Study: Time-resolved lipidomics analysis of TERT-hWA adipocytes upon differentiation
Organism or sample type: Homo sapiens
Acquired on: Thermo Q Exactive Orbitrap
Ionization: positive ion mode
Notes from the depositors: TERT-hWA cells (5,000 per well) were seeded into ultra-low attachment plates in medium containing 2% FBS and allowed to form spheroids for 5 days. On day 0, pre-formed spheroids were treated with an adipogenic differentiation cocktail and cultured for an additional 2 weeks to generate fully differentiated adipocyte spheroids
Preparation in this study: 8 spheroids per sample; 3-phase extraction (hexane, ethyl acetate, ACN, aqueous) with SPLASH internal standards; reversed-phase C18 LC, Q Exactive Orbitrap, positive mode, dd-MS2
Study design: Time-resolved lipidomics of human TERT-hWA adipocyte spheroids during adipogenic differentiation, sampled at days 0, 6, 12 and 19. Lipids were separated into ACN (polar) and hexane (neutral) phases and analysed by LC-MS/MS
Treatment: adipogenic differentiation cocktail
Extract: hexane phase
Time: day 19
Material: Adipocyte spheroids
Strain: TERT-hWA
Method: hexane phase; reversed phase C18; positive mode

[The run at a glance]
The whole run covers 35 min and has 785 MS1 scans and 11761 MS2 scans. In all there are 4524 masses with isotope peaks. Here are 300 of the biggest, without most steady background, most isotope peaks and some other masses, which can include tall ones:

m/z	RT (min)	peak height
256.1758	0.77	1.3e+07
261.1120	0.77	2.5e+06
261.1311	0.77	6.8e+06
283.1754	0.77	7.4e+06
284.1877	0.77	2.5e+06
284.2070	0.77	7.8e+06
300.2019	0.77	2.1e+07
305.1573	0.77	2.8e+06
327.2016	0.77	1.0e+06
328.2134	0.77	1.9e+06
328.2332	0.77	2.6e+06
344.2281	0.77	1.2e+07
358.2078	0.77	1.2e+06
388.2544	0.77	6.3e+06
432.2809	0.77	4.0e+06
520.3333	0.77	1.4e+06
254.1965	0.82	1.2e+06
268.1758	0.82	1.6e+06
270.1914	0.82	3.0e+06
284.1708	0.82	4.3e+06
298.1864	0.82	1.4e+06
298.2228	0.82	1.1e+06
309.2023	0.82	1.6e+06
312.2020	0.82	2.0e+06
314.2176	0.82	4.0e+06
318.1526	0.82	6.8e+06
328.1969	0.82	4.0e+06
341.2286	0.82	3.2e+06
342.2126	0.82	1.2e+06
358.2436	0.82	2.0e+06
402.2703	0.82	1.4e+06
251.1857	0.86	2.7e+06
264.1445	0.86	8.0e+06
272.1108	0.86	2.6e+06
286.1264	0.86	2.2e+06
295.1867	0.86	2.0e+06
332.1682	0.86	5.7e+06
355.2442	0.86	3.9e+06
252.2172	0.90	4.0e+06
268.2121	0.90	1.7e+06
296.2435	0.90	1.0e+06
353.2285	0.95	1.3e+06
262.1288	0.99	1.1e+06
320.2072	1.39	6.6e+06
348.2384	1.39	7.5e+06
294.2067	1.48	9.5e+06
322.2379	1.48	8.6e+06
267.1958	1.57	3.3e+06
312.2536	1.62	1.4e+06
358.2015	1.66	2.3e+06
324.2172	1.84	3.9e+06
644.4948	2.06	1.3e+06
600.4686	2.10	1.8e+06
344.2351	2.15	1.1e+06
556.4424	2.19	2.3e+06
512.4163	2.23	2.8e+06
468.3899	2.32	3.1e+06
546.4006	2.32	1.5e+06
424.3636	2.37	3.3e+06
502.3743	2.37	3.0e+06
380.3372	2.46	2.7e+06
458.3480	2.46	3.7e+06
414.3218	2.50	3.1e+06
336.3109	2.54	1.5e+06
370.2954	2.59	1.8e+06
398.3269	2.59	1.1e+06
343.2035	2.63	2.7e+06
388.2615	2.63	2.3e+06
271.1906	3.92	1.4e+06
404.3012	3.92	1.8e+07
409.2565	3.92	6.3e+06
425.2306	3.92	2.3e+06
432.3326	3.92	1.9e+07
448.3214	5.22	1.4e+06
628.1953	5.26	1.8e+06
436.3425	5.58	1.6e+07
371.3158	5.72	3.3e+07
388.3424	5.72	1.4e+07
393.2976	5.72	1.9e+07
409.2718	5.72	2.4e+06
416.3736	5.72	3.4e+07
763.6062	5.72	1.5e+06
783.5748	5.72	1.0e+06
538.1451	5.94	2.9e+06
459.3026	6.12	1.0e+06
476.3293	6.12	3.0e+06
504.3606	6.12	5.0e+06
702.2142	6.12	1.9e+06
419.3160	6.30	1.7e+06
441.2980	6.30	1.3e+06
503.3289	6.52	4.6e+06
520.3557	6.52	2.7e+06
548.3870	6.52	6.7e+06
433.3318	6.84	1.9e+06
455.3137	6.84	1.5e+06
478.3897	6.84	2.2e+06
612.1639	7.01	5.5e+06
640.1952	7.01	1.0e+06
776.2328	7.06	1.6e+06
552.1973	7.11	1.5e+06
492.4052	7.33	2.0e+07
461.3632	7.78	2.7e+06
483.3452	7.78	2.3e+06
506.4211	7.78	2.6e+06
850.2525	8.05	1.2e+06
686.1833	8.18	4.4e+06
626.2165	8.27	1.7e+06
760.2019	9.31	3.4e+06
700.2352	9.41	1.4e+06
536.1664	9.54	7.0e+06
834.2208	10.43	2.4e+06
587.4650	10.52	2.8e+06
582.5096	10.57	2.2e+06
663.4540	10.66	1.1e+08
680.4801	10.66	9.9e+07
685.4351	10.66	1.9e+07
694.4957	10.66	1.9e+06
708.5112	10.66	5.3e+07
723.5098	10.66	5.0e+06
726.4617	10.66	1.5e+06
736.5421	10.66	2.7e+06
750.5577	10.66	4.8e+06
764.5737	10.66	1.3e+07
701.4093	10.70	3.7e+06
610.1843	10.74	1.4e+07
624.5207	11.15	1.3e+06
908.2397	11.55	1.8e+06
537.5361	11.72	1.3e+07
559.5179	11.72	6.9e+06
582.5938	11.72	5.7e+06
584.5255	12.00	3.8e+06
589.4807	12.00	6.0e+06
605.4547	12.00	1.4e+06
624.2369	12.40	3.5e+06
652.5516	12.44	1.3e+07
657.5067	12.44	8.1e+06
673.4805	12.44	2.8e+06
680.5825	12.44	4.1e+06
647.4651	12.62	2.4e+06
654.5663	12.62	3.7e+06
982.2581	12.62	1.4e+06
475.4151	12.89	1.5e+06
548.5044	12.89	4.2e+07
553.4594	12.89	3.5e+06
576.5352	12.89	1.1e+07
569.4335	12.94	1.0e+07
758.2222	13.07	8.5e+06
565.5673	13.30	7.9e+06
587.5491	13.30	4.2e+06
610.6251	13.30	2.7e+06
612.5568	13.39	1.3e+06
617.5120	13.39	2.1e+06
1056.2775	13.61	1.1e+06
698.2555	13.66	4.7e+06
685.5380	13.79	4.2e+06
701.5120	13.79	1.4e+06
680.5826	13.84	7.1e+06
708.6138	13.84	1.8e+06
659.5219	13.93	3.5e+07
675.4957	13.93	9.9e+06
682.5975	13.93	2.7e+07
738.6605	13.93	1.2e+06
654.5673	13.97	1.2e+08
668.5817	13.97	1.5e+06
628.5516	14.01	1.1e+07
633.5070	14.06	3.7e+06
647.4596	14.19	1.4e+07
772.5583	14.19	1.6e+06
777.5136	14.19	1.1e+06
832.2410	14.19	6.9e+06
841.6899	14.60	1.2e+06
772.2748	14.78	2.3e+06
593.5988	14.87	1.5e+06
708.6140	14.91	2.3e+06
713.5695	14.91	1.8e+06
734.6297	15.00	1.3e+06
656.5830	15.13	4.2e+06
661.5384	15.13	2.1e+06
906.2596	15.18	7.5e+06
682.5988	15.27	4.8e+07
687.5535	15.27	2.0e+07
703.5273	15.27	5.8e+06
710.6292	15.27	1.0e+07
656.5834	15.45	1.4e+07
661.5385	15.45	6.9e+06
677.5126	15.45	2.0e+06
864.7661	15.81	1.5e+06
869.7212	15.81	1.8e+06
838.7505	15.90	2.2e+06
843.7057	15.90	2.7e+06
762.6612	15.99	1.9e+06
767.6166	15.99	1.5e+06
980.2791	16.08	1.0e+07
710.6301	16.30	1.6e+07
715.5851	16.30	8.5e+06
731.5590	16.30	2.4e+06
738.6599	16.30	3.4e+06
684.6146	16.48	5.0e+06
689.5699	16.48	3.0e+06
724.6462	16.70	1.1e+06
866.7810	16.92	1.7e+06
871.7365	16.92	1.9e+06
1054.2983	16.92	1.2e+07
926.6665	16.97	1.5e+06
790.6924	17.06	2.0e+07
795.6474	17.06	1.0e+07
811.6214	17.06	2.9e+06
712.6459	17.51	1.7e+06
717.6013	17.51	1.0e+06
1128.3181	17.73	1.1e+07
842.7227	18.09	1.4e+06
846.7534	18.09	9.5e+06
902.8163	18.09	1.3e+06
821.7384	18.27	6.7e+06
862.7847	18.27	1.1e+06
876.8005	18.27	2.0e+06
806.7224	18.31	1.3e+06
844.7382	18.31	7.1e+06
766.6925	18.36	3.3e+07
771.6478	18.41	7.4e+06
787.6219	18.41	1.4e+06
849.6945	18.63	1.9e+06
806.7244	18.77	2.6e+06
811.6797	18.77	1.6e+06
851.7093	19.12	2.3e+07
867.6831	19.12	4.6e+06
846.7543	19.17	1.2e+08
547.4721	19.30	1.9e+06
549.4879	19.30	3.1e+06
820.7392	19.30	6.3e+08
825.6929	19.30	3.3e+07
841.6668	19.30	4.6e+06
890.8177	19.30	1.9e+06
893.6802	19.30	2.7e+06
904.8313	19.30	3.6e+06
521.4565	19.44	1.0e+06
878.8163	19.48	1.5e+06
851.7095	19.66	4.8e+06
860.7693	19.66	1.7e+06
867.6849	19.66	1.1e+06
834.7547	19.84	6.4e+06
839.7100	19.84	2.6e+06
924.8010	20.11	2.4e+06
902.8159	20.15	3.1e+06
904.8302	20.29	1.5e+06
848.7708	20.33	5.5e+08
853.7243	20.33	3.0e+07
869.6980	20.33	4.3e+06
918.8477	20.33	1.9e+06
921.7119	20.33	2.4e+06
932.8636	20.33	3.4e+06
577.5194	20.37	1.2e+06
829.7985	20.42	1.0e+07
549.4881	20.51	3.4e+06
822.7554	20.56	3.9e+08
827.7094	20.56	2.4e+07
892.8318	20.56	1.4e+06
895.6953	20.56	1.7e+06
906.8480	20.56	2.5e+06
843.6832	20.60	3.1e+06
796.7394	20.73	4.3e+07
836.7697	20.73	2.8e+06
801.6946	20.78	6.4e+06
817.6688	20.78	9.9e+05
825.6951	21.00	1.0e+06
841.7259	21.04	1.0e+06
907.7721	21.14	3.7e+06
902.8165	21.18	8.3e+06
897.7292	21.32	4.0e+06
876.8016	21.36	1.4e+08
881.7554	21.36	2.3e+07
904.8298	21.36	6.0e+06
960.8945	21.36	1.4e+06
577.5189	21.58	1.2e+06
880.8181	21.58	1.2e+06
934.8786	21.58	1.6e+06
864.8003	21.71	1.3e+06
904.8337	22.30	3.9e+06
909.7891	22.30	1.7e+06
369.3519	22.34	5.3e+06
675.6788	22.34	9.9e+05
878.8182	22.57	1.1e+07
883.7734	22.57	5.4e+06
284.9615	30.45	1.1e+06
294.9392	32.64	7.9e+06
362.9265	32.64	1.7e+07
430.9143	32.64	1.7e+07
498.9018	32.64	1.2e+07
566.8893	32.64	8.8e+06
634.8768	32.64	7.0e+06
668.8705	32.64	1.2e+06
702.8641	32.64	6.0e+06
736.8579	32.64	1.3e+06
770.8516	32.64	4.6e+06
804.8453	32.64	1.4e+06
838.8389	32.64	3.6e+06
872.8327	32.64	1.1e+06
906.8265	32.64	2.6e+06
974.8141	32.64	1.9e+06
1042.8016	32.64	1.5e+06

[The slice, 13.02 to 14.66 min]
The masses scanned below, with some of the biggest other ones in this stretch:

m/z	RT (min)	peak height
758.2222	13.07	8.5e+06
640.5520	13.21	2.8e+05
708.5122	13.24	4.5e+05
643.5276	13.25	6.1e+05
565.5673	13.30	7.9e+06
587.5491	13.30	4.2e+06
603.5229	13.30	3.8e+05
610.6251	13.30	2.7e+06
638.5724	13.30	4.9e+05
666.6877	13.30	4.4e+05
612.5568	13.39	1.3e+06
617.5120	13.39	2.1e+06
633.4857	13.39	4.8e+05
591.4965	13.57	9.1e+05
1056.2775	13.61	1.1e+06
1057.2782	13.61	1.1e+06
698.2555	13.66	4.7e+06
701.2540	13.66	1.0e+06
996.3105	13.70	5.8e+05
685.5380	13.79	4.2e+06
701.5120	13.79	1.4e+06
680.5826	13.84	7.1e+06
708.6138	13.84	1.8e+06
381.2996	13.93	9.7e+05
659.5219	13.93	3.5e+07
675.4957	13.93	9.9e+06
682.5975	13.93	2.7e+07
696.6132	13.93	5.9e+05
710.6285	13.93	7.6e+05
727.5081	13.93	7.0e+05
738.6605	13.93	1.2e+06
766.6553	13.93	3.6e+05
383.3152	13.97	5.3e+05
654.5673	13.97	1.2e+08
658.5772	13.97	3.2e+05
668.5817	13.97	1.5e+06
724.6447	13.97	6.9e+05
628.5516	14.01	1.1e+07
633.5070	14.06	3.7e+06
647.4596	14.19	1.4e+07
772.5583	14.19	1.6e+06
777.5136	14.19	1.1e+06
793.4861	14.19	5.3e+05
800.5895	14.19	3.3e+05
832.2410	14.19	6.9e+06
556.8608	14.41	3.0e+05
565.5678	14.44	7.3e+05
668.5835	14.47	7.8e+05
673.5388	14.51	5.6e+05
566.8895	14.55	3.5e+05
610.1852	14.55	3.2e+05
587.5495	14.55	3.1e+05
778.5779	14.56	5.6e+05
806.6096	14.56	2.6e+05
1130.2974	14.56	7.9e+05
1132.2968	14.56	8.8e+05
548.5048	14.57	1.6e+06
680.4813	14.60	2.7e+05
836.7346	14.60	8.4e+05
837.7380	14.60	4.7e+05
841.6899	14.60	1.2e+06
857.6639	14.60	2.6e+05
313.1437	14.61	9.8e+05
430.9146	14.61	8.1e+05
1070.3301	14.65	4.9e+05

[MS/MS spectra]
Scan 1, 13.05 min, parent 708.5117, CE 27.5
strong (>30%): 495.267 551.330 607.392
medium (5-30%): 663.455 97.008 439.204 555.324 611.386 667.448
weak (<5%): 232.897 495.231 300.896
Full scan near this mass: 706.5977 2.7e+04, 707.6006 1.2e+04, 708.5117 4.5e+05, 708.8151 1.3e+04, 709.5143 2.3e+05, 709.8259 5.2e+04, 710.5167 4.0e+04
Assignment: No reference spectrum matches. Formula candidates: C44H71NO4P+ 0.18. Neutral losses: C2H7N to 663.455.

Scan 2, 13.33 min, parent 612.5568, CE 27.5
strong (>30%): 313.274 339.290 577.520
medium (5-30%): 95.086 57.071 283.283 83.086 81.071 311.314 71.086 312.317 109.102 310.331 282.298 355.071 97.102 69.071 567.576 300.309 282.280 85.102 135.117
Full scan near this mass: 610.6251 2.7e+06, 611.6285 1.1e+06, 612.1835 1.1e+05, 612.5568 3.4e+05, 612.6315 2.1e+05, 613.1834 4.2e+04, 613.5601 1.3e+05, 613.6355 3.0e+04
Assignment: C37H74NO5+; most likely C37H70O5 as [M+NH4]+. No structure assigned. Likely class: Glycerolipids. The spectrum may be mixed.
Annotated peaks: 577.520: C37H69O4+; 339.290: C21H39O3+; 313.274: C19H37O3+; 282.280: C18H36NO+; 135.117: C10H15+; 109.102: C8H13+; 97.102: C7H13+; 95.086: C7H11+; 85.102: C6H13+; 83.086: C6H11+; 81.071: C6H9+; 71.086: C5H11+; 69.071: C5H9+; 57.071: C4H9+

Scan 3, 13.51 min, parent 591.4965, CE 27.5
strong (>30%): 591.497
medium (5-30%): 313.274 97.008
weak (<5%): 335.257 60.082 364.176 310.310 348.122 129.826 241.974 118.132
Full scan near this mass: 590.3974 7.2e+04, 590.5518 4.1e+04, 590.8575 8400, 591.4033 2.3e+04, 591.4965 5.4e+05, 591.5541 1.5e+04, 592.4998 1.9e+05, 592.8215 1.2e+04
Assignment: Ion formula probably C35H68NaO5+.

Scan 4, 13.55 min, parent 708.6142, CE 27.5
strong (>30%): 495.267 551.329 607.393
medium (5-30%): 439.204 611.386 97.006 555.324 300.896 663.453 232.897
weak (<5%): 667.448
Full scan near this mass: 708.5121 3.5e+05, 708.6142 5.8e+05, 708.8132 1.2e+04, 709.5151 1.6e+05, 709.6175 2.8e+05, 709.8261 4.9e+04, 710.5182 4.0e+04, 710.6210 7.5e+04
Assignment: Ion formula probably C43H82NO6+. The call may need more than this one scan. Much of the strong signal is not assigned to this ion.

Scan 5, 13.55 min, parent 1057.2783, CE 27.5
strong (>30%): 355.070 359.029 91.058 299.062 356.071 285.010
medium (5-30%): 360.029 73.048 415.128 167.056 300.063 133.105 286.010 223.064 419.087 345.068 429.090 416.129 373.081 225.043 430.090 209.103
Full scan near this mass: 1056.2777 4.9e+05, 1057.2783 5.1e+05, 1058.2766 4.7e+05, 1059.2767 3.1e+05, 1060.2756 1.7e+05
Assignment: Likely siloxane background ion.

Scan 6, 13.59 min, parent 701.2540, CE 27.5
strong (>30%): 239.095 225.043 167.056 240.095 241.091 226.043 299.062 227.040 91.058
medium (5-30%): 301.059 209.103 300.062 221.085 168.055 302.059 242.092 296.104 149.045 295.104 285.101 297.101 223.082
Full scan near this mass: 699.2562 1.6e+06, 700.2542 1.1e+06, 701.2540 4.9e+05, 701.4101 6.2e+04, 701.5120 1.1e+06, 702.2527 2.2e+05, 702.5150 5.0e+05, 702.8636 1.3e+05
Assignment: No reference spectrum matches. Formula: undetermined. Small ions: 149.045 C5H9O5+. The spectrum may be mixed.

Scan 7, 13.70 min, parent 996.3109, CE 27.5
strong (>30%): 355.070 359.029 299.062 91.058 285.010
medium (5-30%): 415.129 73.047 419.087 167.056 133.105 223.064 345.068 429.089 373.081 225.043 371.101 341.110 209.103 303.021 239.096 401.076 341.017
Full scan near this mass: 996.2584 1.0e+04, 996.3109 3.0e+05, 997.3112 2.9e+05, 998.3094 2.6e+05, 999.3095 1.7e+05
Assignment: Likely siloxane background ion.

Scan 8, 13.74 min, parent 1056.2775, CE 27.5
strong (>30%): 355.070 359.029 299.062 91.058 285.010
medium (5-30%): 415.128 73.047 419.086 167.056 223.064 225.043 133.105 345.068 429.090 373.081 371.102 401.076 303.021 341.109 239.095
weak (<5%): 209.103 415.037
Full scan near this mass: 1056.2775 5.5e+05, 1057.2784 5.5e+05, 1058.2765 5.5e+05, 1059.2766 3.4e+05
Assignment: Likely siloxane background ion.

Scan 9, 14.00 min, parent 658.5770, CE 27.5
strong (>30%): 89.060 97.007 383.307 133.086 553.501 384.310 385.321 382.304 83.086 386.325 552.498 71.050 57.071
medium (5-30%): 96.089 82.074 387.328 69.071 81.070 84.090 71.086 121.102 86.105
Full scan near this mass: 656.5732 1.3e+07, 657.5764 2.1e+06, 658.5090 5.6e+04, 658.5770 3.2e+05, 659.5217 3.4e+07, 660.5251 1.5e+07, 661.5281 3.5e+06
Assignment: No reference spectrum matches. Formula: undetermined. Small ions: 133.086 C6H13O3+, 121.102 C9H13+, 89.060 C4H9O2+, 83.086 C6H11+, 81.070 C6H9+, 71.086 C5H11+, 71.050 C4H7O+, 69.071 C5H9+, 57.071 C4H9+.

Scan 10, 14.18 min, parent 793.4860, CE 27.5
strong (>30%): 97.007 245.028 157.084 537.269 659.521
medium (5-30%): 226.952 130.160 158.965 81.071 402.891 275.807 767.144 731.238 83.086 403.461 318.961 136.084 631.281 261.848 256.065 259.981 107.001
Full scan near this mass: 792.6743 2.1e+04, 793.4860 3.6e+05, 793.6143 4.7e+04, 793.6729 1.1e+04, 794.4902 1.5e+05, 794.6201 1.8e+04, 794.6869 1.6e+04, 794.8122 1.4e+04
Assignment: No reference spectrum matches. Formula: undetermined. Small ions: 130.160 C8H20N+, 83.086 C6H11+, 81.071 C6H9+.

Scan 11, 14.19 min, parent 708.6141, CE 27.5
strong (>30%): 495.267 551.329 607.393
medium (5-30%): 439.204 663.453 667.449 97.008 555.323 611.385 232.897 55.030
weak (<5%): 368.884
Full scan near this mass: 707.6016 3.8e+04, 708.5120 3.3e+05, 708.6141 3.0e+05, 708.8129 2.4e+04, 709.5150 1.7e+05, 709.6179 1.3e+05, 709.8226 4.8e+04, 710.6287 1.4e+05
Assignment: Ion formula probably C43H82NO6+. The call may need more than this one scan. Much of the strong signal is not assigned to this ion. The spectrum may be mixed.

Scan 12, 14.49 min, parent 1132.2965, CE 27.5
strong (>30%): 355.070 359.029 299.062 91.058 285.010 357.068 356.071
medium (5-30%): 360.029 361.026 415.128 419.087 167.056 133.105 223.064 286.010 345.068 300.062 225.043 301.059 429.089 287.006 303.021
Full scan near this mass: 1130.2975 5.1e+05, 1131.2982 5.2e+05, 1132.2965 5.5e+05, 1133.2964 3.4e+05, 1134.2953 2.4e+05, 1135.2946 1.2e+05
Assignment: Likely siloxane background ion.

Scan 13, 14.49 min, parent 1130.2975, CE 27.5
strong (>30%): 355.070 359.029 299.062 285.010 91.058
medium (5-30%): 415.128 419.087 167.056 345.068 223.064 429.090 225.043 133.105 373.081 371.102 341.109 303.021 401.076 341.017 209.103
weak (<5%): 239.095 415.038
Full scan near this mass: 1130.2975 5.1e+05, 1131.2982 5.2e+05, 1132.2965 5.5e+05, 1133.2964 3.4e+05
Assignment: Likely siloxane background ion.

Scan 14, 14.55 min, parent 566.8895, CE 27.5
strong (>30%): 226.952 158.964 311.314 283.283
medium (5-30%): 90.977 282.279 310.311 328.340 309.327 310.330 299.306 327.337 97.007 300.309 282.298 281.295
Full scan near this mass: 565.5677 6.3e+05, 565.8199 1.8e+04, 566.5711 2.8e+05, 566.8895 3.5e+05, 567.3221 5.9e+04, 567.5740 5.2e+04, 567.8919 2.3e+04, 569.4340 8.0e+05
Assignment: Likely salt cluster ion.

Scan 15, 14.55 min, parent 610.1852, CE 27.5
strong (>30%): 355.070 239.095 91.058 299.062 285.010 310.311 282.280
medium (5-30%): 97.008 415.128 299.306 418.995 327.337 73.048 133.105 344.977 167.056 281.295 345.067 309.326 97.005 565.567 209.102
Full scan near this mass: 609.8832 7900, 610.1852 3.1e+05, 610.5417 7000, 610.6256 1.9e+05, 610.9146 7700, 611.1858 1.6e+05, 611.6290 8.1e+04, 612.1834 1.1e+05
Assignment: Likely siloxane background ion.

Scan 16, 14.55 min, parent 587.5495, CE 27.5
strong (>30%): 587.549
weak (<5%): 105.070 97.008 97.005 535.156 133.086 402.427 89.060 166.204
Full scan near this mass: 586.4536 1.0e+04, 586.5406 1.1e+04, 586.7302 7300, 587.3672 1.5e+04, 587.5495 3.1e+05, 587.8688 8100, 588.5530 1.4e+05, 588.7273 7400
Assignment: [M+Na]+ of C36H72N2O2; a weak lead is N-[2-(hexadecanoylamino)ethyl]octadecanamide, CCCCCCCCCCCCCCCCCC(=O)NCCNC(=O)CCCCCCCCCCCCCCC or something close to it. Another ion of the same compound would help confirm this.
Annotated peaks: 587.549: precursor; 105.070: C8H9+

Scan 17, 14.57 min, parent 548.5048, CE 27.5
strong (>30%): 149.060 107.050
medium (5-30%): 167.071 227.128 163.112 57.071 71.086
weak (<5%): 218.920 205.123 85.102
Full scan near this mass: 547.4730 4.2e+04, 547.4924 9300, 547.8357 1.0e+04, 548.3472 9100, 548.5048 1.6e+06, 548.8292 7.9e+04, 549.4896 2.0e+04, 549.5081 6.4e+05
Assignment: Likely Irganox 1076, CCCCCCCCCCCCCCCCCCOC(=O)CCc1cc(C(C)(C)C)c(O)c(C(C)(C)C)c1 or a close isomer (C35H62O3, [M+NH4]+). Likely class: Fatty Acyls.
Annotated peaks: 205.123: C13H17O2+; 167.071: C9H11O3+; 163.112: C11H15O+; 149.060: C9H9O2+; 107.050: C7H7O+; 85.102: C6H13+; 71.086: C5H11+; 57.071: C4H9+

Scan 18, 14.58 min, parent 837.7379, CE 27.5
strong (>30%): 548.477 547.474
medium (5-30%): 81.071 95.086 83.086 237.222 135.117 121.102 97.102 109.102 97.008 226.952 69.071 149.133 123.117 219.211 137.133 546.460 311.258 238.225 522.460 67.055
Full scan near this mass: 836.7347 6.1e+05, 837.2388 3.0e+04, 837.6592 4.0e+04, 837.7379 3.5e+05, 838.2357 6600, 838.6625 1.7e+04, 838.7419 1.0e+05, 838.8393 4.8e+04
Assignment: Ion formula probably C51H98NO7+. Likely class: Glycerolipids. What was isolated is the M+1 isotope of that ion.

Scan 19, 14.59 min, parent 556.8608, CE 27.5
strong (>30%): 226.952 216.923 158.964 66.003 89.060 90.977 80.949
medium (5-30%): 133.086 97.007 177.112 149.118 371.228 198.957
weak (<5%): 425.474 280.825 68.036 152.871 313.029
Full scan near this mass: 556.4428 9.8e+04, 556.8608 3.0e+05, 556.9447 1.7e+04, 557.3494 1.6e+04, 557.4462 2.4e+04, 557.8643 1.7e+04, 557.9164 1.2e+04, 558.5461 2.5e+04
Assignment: Likely inorganic or metal-containing ion.

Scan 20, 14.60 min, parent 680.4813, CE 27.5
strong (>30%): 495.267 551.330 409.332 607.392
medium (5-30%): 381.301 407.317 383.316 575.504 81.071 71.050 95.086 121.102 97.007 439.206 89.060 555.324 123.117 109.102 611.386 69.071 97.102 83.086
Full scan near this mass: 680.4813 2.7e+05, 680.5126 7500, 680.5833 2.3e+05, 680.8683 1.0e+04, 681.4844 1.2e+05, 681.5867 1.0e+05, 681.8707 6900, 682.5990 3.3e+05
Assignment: [M+NH4]+ of C42H63O4P; a weak lead is Tris(2,4-di-tert-butylphenyl)phosphate, CC(C)(C)c1ccc(OP(=O)(Oc2ccc(C(C)(C)C)cc2C(C)(C)C)Oc2ccc(C(C)(C)C)cc2C(C)(C)C)c(C(C)(C)C)c1 or something close to it.
Candidates for C42H63O4P [M+NH4]+, with the chance of each: Tris(2,4-di-tert-butylphenyl)phosphate, CC(C)(C)c1ccc(OP(=O)(Oc2ccc(C(C)(C)C)cc2C(C)(C)C)Oc2ccc(C(C)(C)C)cc2C(C)(C)C)c(C(C)(C)C)c1, p=23%; tris(3,5-ditert-butylphenyl) phosphate, CC(C)(C)c1cc(OP(=O)(Oc2cc(C(C)(C)C)cc(C(C)(C)C)c2)Oc2cc(C(C)(C)C)cc(C(C)(C)C)c2)cc(C(C)(C)C)c1, p=6%; not listed, p=71%
Annotated peaks: 607.392: C38H56O4P+; 551.330: C34H48O4P+; 495.267: C30H40O4P+; 439.206: C26H32O4P+; 123.117: C9H15+; 121.102: C9H13+; 109.102: C8H13+; 97.102: C7H13+; 95.086: C7H11+; 83.086: C6H11+; 81.071: C6H9+; 71.050: C4H7O+; 69.071: C5H9+

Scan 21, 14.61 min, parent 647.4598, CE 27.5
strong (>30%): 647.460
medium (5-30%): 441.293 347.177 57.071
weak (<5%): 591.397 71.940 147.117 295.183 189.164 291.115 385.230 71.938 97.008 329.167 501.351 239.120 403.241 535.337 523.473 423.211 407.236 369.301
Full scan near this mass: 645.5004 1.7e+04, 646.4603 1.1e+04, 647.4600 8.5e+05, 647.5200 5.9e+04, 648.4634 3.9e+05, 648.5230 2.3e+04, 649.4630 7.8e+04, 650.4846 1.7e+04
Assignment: [M+H]+ of C42H63O3P; best candidate, uncertain: Irgafos 168, CC(C)(C)c1ccc(OP(Oc2ccc(C(C)(C)C)cc2C(C)(C)C)Oc2ccc(C(C)(C)C)cc2C(C)(C)C)c(C(C)(C)C)c1. Likely class: Benzene and substituted derivatives.
Candidates for C42H63O3P [M+H]+, with the chance of each: Irgafos 168, CC(C)(C)c1ccc(OP(Oc2ccc(C(C)(C)C)cc2C(C)(C)C)Oc2ccc(C(C)(C)C)cc2C(C)(C)C)c(C(C)(C)C)c1, p=61%; tris(3,5-ditert-butylphenyl) phosphite, CC(C)(C)c1cc(OP(Oc2cc(C(C)(C)C)cc(C(C)(C)C)c2)Oc2cc(C(C)(C)C)cc(C(C)(C)C)c2)cc(C(C)(C)C)c1, p=7%; not listed, p=32%
Annotated peaks: 647.460: precursor; 591.397: C38H56O3P+; 535.337: C34H48O3P+; 501.351: C31H50O3P+; 423.211: C26H32O3P+; 403.241: C24H36O3P+; 347.177: C20H28O3P+; 291.115: C16H20O3P+; 189.164: C14H21+; 147.117: C11H15+; 57.071: C4H9+

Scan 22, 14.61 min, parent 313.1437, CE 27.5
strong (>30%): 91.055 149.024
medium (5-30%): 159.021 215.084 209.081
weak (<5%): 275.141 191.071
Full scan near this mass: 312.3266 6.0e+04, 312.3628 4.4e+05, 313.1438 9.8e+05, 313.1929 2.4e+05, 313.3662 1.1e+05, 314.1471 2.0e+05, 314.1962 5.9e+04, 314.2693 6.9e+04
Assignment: Likely Benzyl butyl phthalate, CCCCOC(=O)c1ccccc1C(=O)OCc1ccccc1 or a close isomer (C19H20O4, [M+H]+). Likely class: Benzene and substituted derivatives.
Annotated peaks: 209.081: C11H13O4+; 191.071: C11H11O3+; 149.024: C8H5O3+; 91.055: C7H7+

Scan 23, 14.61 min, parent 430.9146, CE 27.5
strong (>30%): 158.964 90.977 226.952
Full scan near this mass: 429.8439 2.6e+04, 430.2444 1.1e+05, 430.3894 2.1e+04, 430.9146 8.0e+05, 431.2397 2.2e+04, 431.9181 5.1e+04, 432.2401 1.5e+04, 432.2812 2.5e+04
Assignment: Likely salt cluster ion.

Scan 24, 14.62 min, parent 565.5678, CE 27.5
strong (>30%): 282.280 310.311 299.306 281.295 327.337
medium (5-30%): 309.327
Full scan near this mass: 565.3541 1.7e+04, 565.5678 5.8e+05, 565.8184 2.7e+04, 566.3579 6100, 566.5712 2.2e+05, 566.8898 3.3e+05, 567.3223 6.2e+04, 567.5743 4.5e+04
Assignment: Likely N-[2-(hexadecanoylamino)ethyl]octadecanamide, CCCCCCCCCCCCCCCCCC(=O)NCCNC(=O)CCCCCCCCCCCCCCC or a close isomer (C36H72N2O2, [M+H]+). Likely class: Fatty Acyls.
Annotated peaks: 327.337: C20H43N2O+; 310.311: C20H40NO+; 309.327: C20H41N2+; 299.306: C18H39N2O+; 282.280: C18H36NO+; 281.295: C18H37N2+

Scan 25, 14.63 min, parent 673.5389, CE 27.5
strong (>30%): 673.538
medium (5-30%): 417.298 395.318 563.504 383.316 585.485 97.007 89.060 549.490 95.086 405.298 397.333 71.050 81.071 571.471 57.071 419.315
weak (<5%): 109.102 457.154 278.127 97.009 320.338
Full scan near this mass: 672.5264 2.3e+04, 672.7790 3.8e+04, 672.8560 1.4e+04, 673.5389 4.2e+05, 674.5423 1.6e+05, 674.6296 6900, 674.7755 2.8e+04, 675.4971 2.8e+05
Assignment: Ion formula probably C40H74NaO6+.
Annotated peaks: 673.538: precursor; 571.471: C35H64NaO4+; 419.315: C24H44NaO4+; 417.298: C24H42NaO4+; 405.298: C23H42NaO4+; 397.333: C24H45O4+; 395.318: C24H43O4+; 109.102: C8H13+; 95.086: C7H11+; 81.071: C6H9+; 71.050: C4H7O+; 57.071: C4H9+

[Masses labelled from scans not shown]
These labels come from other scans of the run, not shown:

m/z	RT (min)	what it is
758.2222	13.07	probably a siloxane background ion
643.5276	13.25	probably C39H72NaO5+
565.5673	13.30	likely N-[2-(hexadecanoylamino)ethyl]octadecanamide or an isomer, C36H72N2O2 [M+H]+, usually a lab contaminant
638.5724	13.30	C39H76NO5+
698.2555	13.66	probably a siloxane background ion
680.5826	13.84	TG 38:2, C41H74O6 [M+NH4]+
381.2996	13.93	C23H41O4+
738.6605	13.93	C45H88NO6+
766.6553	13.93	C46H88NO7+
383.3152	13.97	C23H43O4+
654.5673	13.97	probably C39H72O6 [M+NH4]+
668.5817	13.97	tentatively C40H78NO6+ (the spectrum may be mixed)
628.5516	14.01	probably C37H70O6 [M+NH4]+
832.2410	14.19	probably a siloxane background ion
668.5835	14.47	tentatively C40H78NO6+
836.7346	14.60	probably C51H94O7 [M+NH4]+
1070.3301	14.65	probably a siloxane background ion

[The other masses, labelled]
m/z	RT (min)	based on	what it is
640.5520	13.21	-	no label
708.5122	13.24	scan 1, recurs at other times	no label (perhaps background, or a peak's tail)
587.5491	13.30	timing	probably [M+Na]+ of the molecule that gives 565.5673 (likely N-[2-(hexadecanoylamino)ethyl]octadecanamide or an isomer), usually a lab contaminant
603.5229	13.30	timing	probably [M+K]+ of the molecule that gives 565.5673 (likely N-[2-(hexadecanoylamino)ethyl]octadecanamide or an isomer), usually a lab contaminant
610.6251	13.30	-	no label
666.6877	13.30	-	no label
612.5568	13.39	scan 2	probably C37H70O5 [M+NH4]+ (the spectrum may be mixed)
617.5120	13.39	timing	probably [M+Na]+ of the molecule that gives 612.5568 (C37H70O5)
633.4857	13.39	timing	probably [M+K]+ of the molecule that gives 612.5568 (C37H70O5)
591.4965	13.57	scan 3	tentatively C35H68NaO5+
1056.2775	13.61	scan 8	probably a siloxane background ion
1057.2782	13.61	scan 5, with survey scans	probably an isotope peak of 1056.2775
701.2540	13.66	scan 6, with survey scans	probably an isotope peak of 698.2555
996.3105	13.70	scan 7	probably a siloxane background ion
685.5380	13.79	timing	probably [M+Na]+ of the molecule that gives 680.5826 (TG 38:2)
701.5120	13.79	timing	probably [M+K]+ of the molecule that gives 680.5826 (TG 38:2)
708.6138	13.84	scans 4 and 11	tentatively C43H82NO6+ (the spectrum may be mixed)
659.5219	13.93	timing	probably [M+Na]+ of the molecule that gives 654.5673 (C39H72O6)
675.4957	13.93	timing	probably [M+K]+ of the molecule that gives 654.5673 (C39H72O6)
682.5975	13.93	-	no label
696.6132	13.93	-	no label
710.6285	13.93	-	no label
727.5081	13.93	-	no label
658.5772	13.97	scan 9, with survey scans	probably an isotope peak of 654.5673
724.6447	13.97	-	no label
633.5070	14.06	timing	probably [M+Na]+ of the molecule that gives 628.5516 (C37H70O6)
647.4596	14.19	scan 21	tentatively Irgafos 168, C42H63O3P [M+H]+, usually a lab contaminant
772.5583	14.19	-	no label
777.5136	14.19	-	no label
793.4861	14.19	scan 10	no label
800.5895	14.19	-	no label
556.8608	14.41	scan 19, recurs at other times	probably an inorganic or metal-containing ion (perhaps background, or a peak's tail)
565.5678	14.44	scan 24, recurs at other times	likely N-[2-(hexadecanoylamino)ethyl]octadecanamide or an isomer, C36H72N2O2 [M+H]+, usually a lab contaminant (perhaps background, or a peak's tail)
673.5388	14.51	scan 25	tentatively C40H74NaO6+
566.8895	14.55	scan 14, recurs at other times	probably a salt cluster ion (perhaps background, or a peak's tail)
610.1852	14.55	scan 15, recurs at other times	probably a siloxane background ion (perhaps background, or a peak's tail)
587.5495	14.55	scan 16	tentatively N-[2-(hexadecanoylamino)ethyl]octadecanamide or an isomer, C36H72N2O2 [M+Na]+, usually a lab contaminant
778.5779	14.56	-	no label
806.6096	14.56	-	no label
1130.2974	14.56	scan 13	probably a siloxane background ion
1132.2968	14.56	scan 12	probably a siloxane background ion
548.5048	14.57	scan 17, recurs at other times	likely Irganox 1076 or an isomer, C35H62O3 [M+NH4]+, usually a lab contaminant (perhaps background, or a peak's tail)
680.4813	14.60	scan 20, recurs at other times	tentatively Tris(2,4-di-tert-butylphenyl)phosphate or an isomer, C42H63O4P [M+NH4]+, usually a lab contaminant (perhaps background, or a peak's tail)
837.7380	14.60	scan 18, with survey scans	probably an isotope peak of 836.7346
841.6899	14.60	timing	probably [M+Na]+ of the molecule that gives 836.7346 (C51H94O7)
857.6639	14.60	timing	probably [M+K]+ of the molecule that gives 836.7346 (C51H94O7)
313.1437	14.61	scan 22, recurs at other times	likely Benzyl butyl phthalate or an isomer, C19H20O4 [M+H]+, usually a lab contaminant (perhaps background, or a peak's tail)
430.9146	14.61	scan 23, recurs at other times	probably a salt cluster ion (perhaps background, or a peak's tail)

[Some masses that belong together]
- At 13.30 min, 3 masses probably come from one molecule, likely N-[2-(hexadecanoylamino)ethyl]octadecanamide or an isomer (C36H72N2O2), usually a lab contaminant: 565.5673 [M+H]+, 587.5491 [M+Na]+ and 603.5229 [M+K]+.
- At 13.39 min, 3 masses probably come from one molecule, C37H70O5: 612.5568 [M+NH4]+, 617.5120 [M+Na]+ and 633.4857 [M+K]+.
- At 13.84 min, 3 masses probably come from one molecule, TG 38:2 (C41H74O6): 680.5826 [M+NH4]+, 685.5380 [M+Na]+ and 701.5120 [M+K]+.
- At 13.97 min, 3 masses probably come from one molecule, C39H72O6: 654.5673 [M+NH4]+, 659.5219 [M+Na]+ and 675.4957 [M+K]+.
- At 14.01 min, 2 masses probably come from one molecule, C37H70O6: 628.5516 [M+NH4]+ and 633.5070 [M+Na]+.
- At 14.60 min, 3 masses probably come from one molecule, C51H94O7: 836.7346 [M+NH4]+, 841.6899 [M+Na]+ and 857.6639 [M+K]+.